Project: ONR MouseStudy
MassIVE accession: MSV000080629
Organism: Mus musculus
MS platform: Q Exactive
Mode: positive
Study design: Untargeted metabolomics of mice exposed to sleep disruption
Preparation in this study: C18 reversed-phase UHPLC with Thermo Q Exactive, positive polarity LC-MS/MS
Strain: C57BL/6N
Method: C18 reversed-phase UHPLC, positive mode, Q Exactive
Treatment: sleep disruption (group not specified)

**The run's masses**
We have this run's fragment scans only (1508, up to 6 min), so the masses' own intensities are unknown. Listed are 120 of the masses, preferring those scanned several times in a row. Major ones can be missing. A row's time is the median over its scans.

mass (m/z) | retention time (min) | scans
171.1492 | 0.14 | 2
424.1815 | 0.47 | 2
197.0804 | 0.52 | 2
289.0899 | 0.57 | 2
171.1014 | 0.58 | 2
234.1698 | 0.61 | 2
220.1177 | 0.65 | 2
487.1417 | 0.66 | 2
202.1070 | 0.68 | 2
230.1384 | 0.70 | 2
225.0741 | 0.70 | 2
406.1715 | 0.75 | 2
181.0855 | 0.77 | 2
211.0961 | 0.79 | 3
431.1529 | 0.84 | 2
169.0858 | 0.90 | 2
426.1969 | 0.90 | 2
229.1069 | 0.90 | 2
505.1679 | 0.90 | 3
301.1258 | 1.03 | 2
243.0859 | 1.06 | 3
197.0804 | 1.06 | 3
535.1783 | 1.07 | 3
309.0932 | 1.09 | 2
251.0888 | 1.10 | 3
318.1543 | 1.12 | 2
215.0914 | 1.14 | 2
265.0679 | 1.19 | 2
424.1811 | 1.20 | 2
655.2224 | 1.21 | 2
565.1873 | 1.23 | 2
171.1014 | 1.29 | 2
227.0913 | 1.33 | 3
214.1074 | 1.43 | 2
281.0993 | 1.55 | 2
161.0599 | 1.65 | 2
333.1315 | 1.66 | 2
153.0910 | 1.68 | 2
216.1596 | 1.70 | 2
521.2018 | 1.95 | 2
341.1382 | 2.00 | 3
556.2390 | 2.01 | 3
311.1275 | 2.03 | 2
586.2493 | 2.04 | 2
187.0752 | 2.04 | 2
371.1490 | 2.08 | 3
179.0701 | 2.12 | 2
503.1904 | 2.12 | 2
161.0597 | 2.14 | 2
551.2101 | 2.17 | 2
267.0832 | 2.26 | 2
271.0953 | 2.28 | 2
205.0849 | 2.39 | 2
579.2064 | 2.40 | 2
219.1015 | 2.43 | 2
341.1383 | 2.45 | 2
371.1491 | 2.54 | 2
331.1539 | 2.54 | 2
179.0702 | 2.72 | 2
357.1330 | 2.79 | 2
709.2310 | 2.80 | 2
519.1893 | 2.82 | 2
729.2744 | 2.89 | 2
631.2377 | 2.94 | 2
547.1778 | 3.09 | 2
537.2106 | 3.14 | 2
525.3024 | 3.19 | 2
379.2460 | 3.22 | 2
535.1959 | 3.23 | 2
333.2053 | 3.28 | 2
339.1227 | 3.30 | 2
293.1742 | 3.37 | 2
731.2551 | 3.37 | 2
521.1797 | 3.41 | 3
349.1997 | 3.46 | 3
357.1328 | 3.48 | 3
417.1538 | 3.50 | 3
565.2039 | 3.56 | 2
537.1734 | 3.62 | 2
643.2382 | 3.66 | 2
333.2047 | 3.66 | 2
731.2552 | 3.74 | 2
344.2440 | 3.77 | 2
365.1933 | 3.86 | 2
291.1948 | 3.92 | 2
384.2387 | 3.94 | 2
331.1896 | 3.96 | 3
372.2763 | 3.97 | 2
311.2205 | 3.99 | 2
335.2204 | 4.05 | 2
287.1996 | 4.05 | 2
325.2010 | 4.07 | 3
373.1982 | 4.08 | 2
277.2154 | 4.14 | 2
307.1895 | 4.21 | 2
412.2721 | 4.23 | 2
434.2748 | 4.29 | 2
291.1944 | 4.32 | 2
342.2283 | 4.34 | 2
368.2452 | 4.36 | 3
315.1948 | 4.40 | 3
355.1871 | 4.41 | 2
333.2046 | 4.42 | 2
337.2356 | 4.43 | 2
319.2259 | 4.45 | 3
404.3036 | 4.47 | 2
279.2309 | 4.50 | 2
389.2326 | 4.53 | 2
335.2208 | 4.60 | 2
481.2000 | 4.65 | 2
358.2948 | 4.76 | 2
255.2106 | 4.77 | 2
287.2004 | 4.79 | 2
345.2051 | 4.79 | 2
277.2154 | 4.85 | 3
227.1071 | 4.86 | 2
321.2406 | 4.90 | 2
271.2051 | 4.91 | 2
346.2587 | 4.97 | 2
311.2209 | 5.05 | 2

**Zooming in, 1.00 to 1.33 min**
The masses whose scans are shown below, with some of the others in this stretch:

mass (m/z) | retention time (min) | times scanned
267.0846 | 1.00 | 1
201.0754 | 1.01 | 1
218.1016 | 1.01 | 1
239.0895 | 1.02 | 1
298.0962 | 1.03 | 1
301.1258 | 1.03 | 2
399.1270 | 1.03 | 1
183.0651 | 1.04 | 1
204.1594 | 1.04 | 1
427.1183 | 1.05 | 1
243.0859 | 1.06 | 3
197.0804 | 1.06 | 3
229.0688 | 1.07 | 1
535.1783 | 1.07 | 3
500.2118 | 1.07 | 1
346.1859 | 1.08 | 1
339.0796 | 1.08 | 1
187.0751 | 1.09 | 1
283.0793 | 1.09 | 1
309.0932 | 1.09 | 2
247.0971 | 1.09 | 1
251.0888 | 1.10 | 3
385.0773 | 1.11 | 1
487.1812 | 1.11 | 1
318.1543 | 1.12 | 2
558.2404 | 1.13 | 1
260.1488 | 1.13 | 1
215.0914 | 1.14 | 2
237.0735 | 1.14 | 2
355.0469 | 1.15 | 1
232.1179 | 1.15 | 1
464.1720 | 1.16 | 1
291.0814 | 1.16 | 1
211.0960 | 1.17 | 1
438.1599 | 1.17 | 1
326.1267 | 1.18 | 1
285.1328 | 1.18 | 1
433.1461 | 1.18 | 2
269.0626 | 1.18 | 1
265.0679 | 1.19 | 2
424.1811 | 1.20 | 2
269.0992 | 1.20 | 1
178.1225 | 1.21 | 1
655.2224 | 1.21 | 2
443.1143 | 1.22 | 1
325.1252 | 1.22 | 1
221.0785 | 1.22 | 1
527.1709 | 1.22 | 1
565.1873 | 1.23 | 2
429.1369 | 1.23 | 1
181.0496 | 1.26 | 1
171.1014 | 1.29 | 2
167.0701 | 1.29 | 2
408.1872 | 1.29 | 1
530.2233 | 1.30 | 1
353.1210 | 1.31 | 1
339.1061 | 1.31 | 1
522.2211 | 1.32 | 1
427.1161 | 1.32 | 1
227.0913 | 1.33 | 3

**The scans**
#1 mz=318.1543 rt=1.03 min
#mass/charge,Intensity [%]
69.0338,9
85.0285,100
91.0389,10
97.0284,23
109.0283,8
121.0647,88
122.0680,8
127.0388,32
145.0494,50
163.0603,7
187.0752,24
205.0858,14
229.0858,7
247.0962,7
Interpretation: Salidroside, C14H20O7, [M+NH4]+, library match (level 2). SMILES OCC1OC(OCCc2ccc(O)cc2)C(O)C(O)C1O The spectrum does not separate it from 2-[4-(2-hydroxyethyl)phenoxy]-6-(hydroxymethyl)oxane-3,4,5-triol (OCCc1ccc(OC2OC(CO)C(O)C(O)C2O)cc1). Compound class: Organic oxygen compounds / Organooxygen compounds.
Peaks:
- 69.0338: C4H5O+
- 85.0285: C4H5O2+
- 91.0389: C3H7O3+
- 97.0284: C5H5O2+
- 109.0283: C6H5O2+
- 127.0388: C6H7O3+ (loss of C8H17NO4)
- 145.0494: C6H9O4+ (loss of C8H15NO3)
- 163.0603: C6H11O5+ (loss of C8H13NO2)
- 187.0752: C12H11O2+
- 205.0858: C12H13O3+
- 229.0858: C14H13O3+
- 247.0962: C14H15O4+

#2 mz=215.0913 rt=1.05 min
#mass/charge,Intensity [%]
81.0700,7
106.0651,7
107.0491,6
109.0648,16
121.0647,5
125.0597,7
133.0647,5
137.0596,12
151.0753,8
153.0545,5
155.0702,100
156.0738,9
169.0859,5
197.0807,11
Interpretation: C10H15O5+; most likely C10H14O5 as [M+H]+. No structure assigned. Estimated probability 0.95.
Peaks:
- 81.0700: C6H9+ (loss of C4H6O5)
- 107.0491: C7H7O+ (loss of C3H8O4)
- 109.0648: C7H9O+ (loss of C3H6O4)
- 125.0597: C7H9O2+ (loss of C3H6O3)
- 133.0647: C9H9O+
- 151.0753: C9H11O2+ (loss of CH2O2 + H2O)
- 153.0545: C8H9O3+ (loss of C2H6O2)
- 155.0702: C8H11O3+ (loss of C2H4O2)
- 169.0859: C9H13O3+ (loss of CH2O2)
- 197.0807: C10H13O4+ (loss of H2O)

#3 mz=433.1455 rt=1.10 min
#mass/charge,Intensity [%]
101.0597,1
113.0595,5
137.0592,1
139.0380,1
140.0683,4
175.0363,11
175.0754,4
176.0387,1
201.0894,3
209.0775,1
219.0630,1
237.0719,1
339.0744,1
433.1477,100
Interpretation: Not annotated.

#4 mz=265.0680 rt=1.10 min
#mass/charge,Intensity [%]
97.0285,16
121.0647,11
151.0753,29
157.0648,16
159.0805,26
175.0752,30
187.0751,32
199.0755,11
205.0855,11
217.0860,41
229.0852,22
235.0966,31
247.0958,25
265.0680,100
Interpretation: Ion formula C11H14NaO6+; adduct and structure open. Another ion of the same compound would help confirm this.

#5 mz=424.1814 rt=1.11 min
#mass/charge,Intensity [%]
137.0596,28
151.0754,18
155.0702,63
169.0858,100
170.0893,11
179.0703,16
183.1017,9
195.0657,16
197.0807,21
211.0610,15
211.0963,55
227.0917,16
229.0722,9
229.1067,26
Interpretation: C17H30NO11+; most likely C17H26O11 as [M+NH4]+. No structure assigned. Estimated probability 0.94.
Peaks:
- 151.0754: C9H11O2+
- 155.0702: C8H11O3+
- 169.0858: C9H13O3+
- 179.0703: C10H11O3+
- 183.1017: C10H15O3+
- 195.0657: C10H11O4+
- 197.0807: C10H13O4+
- 211.0610: C10H11O5+
- 211.0963: C11H15O4+
- 227.0917: C11H15O5+ (loss of C6H15NO6)
- 229.1067: C11H17O5+ (loss of C6H13NO6)

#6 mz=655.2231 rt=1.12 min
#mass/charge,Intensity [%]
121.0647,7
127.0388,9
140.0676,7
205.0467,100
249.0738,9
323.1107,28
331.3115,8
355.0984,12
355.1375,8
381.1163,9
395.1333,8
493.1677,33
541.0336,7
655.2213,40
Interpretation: C28H40NaO16+; most likely C28H40O16 as [M+Na]+. No structure assigned. Estimated probability 0.86.
Peaks:
- 127.0388: C6H7O3+
- 205.0467: C9H10NaO4+
- 249.0738: C11H14NaO5+
- 493.1677: C22H30NaO11+ (loss of C6H10O5)
- 655.2213: C28H40NaO16+ precursor

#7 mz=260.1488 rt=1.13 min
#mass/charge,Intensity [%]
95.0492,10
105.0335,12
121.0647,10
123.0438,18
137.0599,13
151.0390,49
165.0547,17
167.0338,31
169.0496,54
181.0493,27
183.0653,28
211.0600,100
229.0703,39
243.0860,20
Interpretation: Ion formula probably C12H22NO5+. The call may need more than this one scan. Some main peaks are unassigned, so the spectrum may be mixed.

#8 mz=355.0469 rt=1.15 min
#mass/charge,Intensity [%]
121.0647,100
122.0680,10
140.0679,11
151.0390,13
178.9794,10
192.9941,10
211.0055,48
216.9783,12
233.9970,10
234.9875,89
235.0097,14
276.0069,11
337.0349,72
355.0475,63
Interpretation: Precursor loses C6H10O5 to 192.9941.

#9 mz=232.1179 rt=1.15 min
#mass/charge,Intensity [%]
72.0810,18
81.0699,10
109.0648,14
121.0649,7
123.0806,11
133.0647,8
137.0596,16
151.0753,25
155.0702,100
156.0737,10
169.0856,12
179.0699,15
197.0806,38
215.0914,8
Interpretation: Appears at about the same time as scan 2, and together they fit one molecule, C10H14O5, as [M+H]+ there and [M+NH4]+ here. So this ion is probably C10H18NO5+.
Peaks:
- 81.0699: C6H9+ (loss of C4H9NO5)
- 109.0648: C7H9O+ (loss of C3H9NO4)
- 123.0806: C8H11O+ (loss of C2H7NO4)
- 133.0647: C9H9O+
- 151.0753: C9H11O2+
- 155.0702: C8H11O3+ (loss of C2H7NO2)
- 169.0856: C9H13O3+ (loss of CH5NO2)
- 179.0699: C10H11O3+ (loss of 2 H2O + NH3)
- 197.0806: C10H13O4+ (loss of H2O + NH3)
- 215.0914: C10H15O5+ (loss of NH3)

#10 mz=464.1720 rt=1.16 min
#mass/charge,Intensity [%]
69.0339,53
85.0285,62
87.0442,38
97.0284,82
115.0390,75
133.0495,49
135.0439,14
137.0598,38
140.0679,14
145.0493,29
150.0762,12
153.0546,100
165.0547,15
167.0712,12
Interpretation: C19H30NO12+; most likely C19H26O12 as [M+NH4]+. No structure assigned. Estimated probability 0.96.
Structure candidates for C19H26O12 [M+NH4]+, most likely first:
- COC(=O)c1ccccc1OC1OC(COC2OCC(O)(CO)C2O)C(O)C(O)C1O, p=0.42
- COC(=O)c1ccc(OC2OC(CO)C(O)C(O)C2OC2OCC(O)(CO)C2O)cc1, p=0.06
- other, p=0.52
Peaks:
- 69.0339: C4H5O+
- 85.0285: C4H5O2+
- 87.0442: C4H7O2+
- 97.0284: C5H5O2+
- 115.0390: C5H7O3+
- 133.0495: C5H9O4+
- 135.0439: C8H7O2+
- 145.0493: C6H9O4+
- 150.0762: C5H12NO4+
- 153.0546: C8H9O3+
- 165.0547: C9H9O3+
- 167.0712: C9H11O3+

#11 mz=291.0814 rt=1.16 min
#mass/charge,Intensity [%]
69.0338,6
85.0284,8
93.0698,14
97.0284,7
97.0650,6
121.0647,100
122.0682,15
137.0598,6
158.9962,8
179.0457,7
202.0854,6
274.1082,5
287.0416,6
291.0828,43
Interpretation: Tentative formulas, best first: C10H15N2O8+ 0.28. Low-mass fragments fit 97.0650 C6H9O+, 93.0698 C7H9+, 85.0284 C4H5O2+, 69.0338 C4H5O+.

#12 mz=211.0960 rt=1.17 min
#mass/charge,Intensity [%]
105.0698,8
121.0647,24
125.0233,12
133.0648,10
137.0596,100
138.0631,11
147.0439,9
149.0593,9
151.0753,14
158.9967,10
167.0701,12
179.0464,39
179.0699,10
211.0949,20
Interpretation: Ion formula C11H15O4+; adduct and structure open. This scan alone may not settle the call. Estimated probability 0.98.
Peaks:
- 105.0698: C8H9+ (loss of C3H6O4)
- 125.0233: C6H5O3+ (loss of C5H10O)
- 133.0648: C9H9O+ (loss of C2H6O3)
- 147.0439: C9H7O2+
- 149.0593: C9H9O2+ (loss of C2H6O2)
- 151.0753: C9H11O2+ (loss of C2H4O2)
- 167.0701: C9H11O3+ (loss of C2H4O)
- 179.0699: C10H11O3+ (loss of CH4O)
- 211.0949: C11H15O4+ precursor

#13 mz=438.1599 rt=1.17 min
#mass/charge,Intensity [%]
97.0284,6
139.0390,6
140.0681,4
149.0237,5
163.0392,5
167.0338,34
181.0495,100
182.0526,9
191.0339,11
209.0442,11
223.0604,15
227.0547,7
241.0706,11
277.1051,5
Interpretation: C17H28NO12+; most likely C17H24O12 as [M+NH4]+. No structure assigned. Estimated probability 0.98. Class: Prenol lipids.
Structure candidates for C17H24O12 [M+NH4]+, most likely first:
- COC(=O)C1=COC(OC2OC(CO)C(O)C(O)C2O)C(=CCO)C1CC(=O)O, p=0.14
- COC(=O)C1=COC(OC2OC(CO)C(O)C(O)C2O)C(C2CO2)C1CC(=O)O, p=0.11
- COC(=O)C1=COC(OC2OC(CO)C(O)C(O)C2O)C(=CCO)C1C(=O)OC, p=0.05
- other, p=0.70
Peaks:
- 97.0284: C5H5O2+
- 139.0390: C7H7O3+
- 149.0237: C8H5O3+
- 163.0392: C9H7O3+
- 167.0338: C8H7O4+
- 181.0495: C9H9O4+
- 191.0339: C10H7O4+
- 209.0442: C10H9O5+
- 223.0604: C11H11O5+
- 227.0547: C10H11O6+
- 241.0706: C11H13O6+ (loss of C6H15NO6)

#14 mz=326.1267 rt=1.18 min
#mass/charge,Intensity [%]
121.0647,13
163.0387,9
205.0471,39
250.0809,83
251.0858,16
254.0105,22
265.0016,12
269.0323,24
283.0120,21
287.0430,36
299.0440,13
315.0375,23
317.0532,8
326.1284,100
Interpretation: Unassigned.

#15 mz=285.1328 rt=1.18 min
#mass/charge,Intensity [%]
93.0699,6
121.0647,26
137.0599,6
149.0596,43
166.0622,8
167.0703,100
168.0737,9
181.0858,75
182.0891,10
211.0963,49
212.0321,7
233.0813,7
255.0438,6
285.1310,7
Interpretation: C14H21O6+; most likely C14H20O6 as [M+H]+. No structure assigned. Estimated probability 0.73.
Peaks:
- 93.0699: C7H9+ (loss of C7H12O6)
- 149.0596: C9H9O2+ (loss of C5H12O4)
- 167.0703: C9H11O3+ (loss of C5H10O3)
- 181.0858: C10H13O3+ (loss of C4H8O3)
- 211.0963: C11H15O4+ (loss of C3H6O2)
- 233.0813: C13H13O4+
- 285.1310: C14H21O6+ precursor

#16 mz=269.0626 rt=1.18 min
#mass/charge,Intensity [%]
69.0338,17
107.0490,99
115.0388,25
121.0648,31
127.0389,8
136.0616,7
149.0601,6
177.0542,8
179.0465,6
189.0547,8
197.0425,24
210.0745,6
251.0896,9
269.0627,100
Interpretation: Ion formula probably C10H14NaO7+. Another ion of the same compound would help confirm this. Estimated probability 0.52.
Peaks:
- 69.0338: C4H5O+
- 107.0490: C7H7O+ (loss of C3H7NaO6)
- 115.0388: C5H7O3+ (loss of C5H7NaO4)
- 127.0389: C6H7O3+ (loss of C4H7NaO4)
- 149.0601: C9H9O2+
- 177.0542: C10H9O3+
- 197.0425: C7H10NaO5+ (loss of C3H4O2)
- 269.0627: C10H14NaO7+ precursor

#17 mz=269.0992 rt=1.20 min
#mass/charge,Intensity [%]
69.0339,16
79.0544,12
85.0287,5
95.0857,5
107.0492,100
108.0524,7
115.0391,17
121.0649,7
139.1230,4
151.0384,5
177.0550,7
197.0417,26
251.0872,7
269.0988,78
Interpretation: Tentative formulas, best first: C11H18NaO6+ 0.08. Low-mass fragments fit 115.0391 C5H7O3+, 95.0857 C7H11+, 85.0287 C4H5O2+, 79.0544 C6H7+, 69.0339 C4H5O+.

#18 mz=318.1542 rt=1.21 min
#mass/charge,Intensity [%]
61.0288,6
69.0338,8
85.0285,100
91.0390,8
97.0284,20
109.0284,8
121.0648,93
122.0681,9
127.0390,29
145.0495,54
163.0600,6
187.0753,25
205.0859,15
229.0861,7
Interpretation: Neutral formula C14H20O7 ([M+NH4]+); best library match Salidroside, SMILES OCC1OC(OCCc2ccc(O)cc2)C(O)C(O)C1O. The isomer 2-[4-(2-hydroxyethyl)phenoxy]-6-(hydroxymethyl)oxane-3,4,5-triol (OCCc1ccc(OC2OC(CO)C(O)C(O)C2O)cc1) fits about as well. (Organic oxygen compounds > Organooxygen compounds).
Peaks:
- 61.0288: C2H5O2+
- 69.0338: C4H5O+
- 85.0285: C4H5O2+
- 91.0390: C3H7O3+
- 97.0284: C5H5O2+
- 109.0284: C6H5O2+
- 127.0390: C6H7O3+ (loss of C8H17NO4)
- 145.0495: C6H9O4+ (loss of C8H15NO3)
- 163.0600: C6H11O5+ (loss of C8H13NO2)
- 187.0753: C12H11O2+
- 205.0859: C12H13O3+
- 229.0861: C14H13O3+

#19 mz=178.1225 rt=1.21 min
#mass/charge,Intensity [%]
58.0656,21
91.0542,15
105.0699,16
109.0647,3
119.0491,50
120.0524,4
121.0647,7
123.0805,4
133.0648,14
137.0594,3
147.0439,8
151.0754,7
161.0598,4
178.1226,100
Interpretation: Ion formula C11H16NO+; adduct and structure open. Estimated probability 0.96.
Structure candidates for C11H16NO [M]+, most likely first:
- (2-formylphenyl)methyl-trimethylazanium, C[N+](C)(C)Cc1ccccc1C=O, p=0.24
- trimethyl(phenacyl)azanium, C[N+](C)(C)CC(=O)c1ccccc1, p=0.04
- (3-formylphenyl)methyl-trimethylazanium, C[N+](C)(C)Cc1cccc(C=O)c1, p=0.03
- other, p=0.69
Peaks:
- 58.0656: C3H8N+ (loss of C8H8O)
- 91.0542: C7H7+ (loss of C4H9NO)
- 105.0699: C8H9+ (loss of C3H7NO)
- 109.0647: C7H9O+ (loss of C4H7N)
- 119.0491: C8H7O+ (loss of C3H9N)
- 123.0805: C8H11O+ (loss of C3H5N)
- 133.0648: C9H9O+ (loss of C2H7N)
- 178.1226: C11H16NO+ precursor

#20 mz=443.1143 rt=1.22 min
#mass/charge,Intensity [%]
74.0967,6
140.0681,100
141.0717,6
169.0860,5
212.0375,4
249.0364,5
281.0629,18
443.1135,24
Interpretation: Elutes with scan 13, and together they fit one molecule, C17H24O12, as [M+NH4]+ there and [M+Na]+ here. So this ion is probably C17H24NaO12+.

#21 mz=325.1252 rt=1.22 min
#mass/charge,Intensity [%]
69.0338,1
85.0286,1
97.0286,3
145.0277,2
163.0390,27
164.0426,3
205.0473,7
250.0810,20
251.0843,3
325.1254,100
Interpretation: Ion formula probably C14H22NaO7+. Estimated probability 0.51.
Peaks:
- 69.0338: C4H5O+
- 85.0286: C4H5O2+
- 97.0286: C5H5O2+
- 145.0277: C9H5O2+
- 163.0390: C9H7O3+
- 205.0473: C9H10NaO4+ (loss of C5H12O3)
- 250.0810: C11H15NaO5+•
- 325.1254: C14H22NaO7+ precursor

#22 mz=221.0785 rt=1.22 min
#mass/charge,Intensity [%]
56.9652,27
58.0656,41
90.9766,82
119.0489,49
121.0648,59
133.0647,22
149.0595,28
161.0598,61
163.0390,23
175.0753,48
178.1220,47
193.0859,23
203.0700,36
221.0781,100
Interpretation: Ion formula probably C10H14NaO4+. The call may need more than this one scan.

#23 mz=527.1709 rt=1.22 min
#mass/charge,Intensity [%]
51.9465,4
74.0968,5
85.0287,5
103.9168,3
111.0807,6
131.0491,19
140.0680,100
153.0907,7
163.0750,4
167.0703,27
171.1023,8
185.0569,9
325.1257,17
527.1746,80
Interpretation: Low-mass fragments fit 171.1023 C9H15O3+, 111.0807 C7H11O+, 85.0287 C4H5O2+, 74.0968 C4H12N+.

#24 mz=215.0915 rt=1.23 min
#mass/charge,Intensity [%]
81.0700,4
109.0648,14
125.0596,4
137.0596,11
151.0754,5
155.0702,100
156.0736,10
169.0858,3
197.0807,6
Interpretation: C10H15O5+; most likely C10H14O5 as [M+H]+. No structure assigned. Estimated probability 0.98.
Peaks:
- 109.0648: C7H9O+ (loss of C3H6O4)
- 125.0596: C7H9O2+ (loss of C3H6O3)
- 151.0754: C9H11O2+ (loss of CH2O2 + H2O)
- 155.0702: C8H11O3+ (loss of C2H4O2)
- 197.0807: C10H13O4+ (loss of H2O)

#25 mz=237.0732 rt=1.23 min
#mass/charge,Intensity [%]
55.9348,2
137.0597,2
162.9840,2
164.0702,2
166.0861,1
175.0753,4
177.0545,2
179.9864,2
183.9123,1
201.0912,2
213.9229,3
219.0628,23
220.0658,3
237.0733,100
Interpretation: Elutes with scan 2, and together they fit one molecule, C10H14O5, as [M+H]+ there and [M+Na]+ here. That would make the ion C10H14NaO5+.
Peaks:
- 177.0545: C10H9O3+
- 219.0628: C10H12NaO4+ (loss of H2O)
- 237.0733: C10H14NaO5+ precursor

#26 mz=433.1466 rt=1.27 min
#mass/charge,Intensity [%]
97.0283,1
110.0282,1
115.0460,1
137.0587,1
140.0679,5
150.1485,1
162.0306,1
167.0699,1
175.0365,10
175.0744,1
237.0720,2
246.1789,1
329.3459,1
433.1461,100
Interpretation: C20H26NaO9+; most likely C20H26O9 as [M+Na]+. No structure assigned. Another ion of the same compound would help confirm this. Estimated probability 0.86.
Peaks:
- 97.0283: C5H5O2+
- 167.0699: C9H11O3+
- 175.0365: C8H8NaO3+
- 175.0744: C11H11O2+
- 237.0720: C10H14NaO5+ (loss of C10H12O4)
- 433.1461: C20H26NaO9+ precursor

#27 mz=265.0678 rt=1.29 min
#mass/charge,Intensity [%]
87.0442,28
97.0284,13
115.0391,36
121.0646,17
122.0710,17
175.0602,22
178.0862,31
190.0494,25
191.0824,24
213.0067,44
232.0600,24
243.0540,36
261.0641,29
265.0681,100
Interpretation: Ion formula probably C11H14NaO6+. Another ion of the same compound would help confirm this.

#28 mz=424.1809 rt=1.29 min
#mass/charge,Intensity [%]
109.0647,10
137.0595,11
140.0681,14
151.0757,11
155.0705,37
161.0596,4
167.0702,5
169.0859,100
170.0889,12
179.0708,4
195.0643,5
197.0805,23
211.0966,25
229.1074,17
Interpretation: C17H30NO11+; most likely C17H26O11 as [M+NH4]+. No structure assigned. Estimated probability 0.94.
Peaks:
- 109.0647: C7H9O+
- 151.0757: C9H11O2+
- 155.0705: C8H11O3+
- 167.0702: C9H11O3+
- 169.0859: C9H13O3+
- 179.0708: C10H11O3+
- 195.0643: C10H11O4+
- 197.0805: C10H13O4+
- 211.0966: C11H15O4+
- 229.1074: C11H17O5+ (loss of C6H13NO6)

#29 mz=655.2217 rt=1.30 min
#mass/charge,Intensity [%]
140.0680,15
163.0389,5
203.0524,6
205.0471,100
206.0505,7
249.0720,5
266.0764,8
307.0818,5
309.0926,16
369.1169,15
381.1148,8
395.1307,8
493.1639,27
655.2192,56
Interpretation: C28H40NaO16+; most likely C28H40O16 as [M+Na]+. No structure assigned. Estimated probability 0.88.
Peaks:
- 163.0389: C9H7O3+
- 203.0524: C6H12NaO6+
- 205.0471: C9H10NaO4+
- 249.0720: C11H14NaO5+
- 307.0818: C15H15O7+
- 381.1148: C16H22NaO9+
- 395.1307: C17H24NaO9+
- 655.2192: C28H40NaO16+ precursor

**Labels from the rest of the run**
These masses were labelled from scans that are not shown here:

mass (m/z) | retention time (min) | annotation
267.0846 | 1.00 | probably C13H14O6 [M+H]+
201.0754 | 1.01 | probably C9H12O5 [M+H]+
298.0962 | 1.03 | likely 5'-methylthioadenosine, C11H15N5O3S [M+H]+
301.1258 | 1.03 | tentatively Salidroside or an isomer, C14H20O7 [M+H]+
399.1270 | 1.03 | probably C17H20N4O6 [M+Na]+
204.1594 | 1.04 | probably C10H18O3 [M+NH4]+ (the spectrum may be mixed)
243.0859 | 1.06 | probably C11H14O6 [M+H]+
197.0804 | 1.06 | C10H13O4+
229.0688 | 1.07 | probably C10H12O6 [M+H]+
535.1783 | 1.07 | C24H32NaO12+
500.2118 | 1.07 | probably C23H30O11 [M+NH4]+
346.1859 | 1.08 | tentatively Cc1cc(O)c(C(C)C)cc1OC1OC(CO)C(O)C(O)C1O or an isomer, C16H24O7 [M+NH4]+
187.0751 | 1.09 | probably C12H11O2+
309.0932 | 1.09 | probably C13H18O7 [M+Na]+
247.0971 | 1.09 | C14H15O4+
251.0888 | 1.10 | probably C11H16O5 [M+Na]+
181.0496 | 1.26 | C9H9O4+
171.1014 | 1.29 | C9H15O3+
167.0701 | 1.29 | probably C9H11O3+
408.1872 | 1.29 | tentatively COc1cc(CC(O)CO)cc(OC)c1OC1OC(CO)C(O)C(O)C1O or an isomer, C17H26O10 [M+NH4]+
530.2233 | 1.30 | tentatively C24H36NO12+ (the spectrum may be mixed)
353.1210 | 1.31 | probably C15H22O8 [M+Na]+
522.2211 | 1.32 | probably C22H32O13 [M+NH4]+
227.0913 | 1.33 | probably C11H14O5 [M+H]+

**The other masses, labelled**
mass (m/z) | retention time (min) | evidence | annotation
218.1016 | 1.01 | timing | probably [M+NH4]+ of the molecule that gives 201.0754 (C9H12O5)
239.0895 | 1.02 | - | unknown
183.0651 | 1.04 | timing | probably [M+H-H2O]+ of the molecule that gives 201.0754 (C9H12O5)
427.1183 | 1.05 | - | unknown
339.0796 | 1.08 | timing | probably [M+K]+ of the molecule that gives 301.1258 (tentatively Salidroside or an isomer)
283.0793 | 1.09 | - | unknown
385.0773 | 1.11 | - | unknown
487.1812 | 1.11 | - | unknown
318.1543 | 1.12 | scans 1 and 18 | putatively Salidroside or an isomer, C14H20O7 [M+NH4]+
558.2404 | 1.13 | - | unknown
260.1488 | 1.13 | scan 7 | tentatively C12H22NO5+ (the spectrum may be mixed)
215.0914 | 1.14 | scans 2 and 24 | probably C10H14O5 [M+H]+
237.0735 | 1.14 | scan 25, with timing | probably [M+Na]+ of the molecule that gives 215.0914 (C10H14O5)
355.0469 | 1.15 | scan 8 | unknown
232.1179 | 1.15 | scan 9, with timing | probably [M+NH4]+ of the molecule that gives 215.0914 (C10H14O5)
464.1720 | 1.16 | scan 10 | probably C19H26O12 [M+NH4]+
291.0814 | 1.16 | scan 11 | unknown
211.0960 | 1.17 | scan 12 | probably C11H15O4+
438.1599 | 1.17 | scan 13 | probably C17H24O12 [M+NH4]+
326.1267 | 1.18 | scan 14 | unknown
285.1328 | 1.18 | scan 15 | probably C14H20O6 [M+H]+
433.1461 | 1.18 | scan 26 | probably C20H26O9 [M+Na]+
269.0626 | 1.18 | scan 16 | tentatively C10H14NaO7+
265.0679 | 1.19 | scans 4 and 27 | probably C11H14NaO6+
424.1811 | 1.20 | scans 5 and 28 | probably C17H26O11 [M+NH4]+
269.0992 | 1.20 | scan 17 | unknown
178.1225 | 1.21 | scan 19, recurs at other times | C11H16NO+ (perhaps background, or a peak's tail)
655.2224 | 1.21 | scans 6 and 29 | probably C28H40O16 [M+Na]+
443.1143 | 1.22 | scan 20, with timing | probably [M+Na]+ of the molecule that gives 438.1599 (C17H24O12)
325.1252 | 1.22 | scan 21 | tentatively C14H22NaO7+
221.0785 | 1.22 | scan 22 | tentatively C10H14NaO4+
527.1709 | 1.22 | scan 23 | unknown
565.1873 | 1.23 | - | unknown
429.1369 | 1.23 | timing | probably [M+Na]+ of the molecule that gives 424.1811 (C17H26O11)
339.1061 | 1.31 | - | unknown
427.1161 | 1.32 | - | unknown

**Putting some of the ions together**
- At 1.01 min, 3 masses probably come from one molecule, C9H12O5: 201.0754 [M+H]+, 218.1016 [M+NH4]+ and 183.0651 [M+H-H2O]+.
- At 1.03 min, 2 masses probably come from one molecule, tentatively Salidroside or an isomer (C14H20O7): 301.1258 [M+H]+ and 339.0796 [M+K]+.
- At 1.14 min, 3 masses probably come from one molecule, C10H14O5: 215.0914 [M+H]+, 237.0735 [M+Na]+ and 232.1179 [M+NH4]+.
- At 1.17 min, 2 masses probably come from one molecule, C17H24O12: 438.1599 [M+NH4]+ and 443.1143 [M+Na]+.
- At 1.20 min, 2 masses probably come from one molecule, C17H26O11: 424.1811 [M+NH4]+ and 429.1369 [M+Na]+.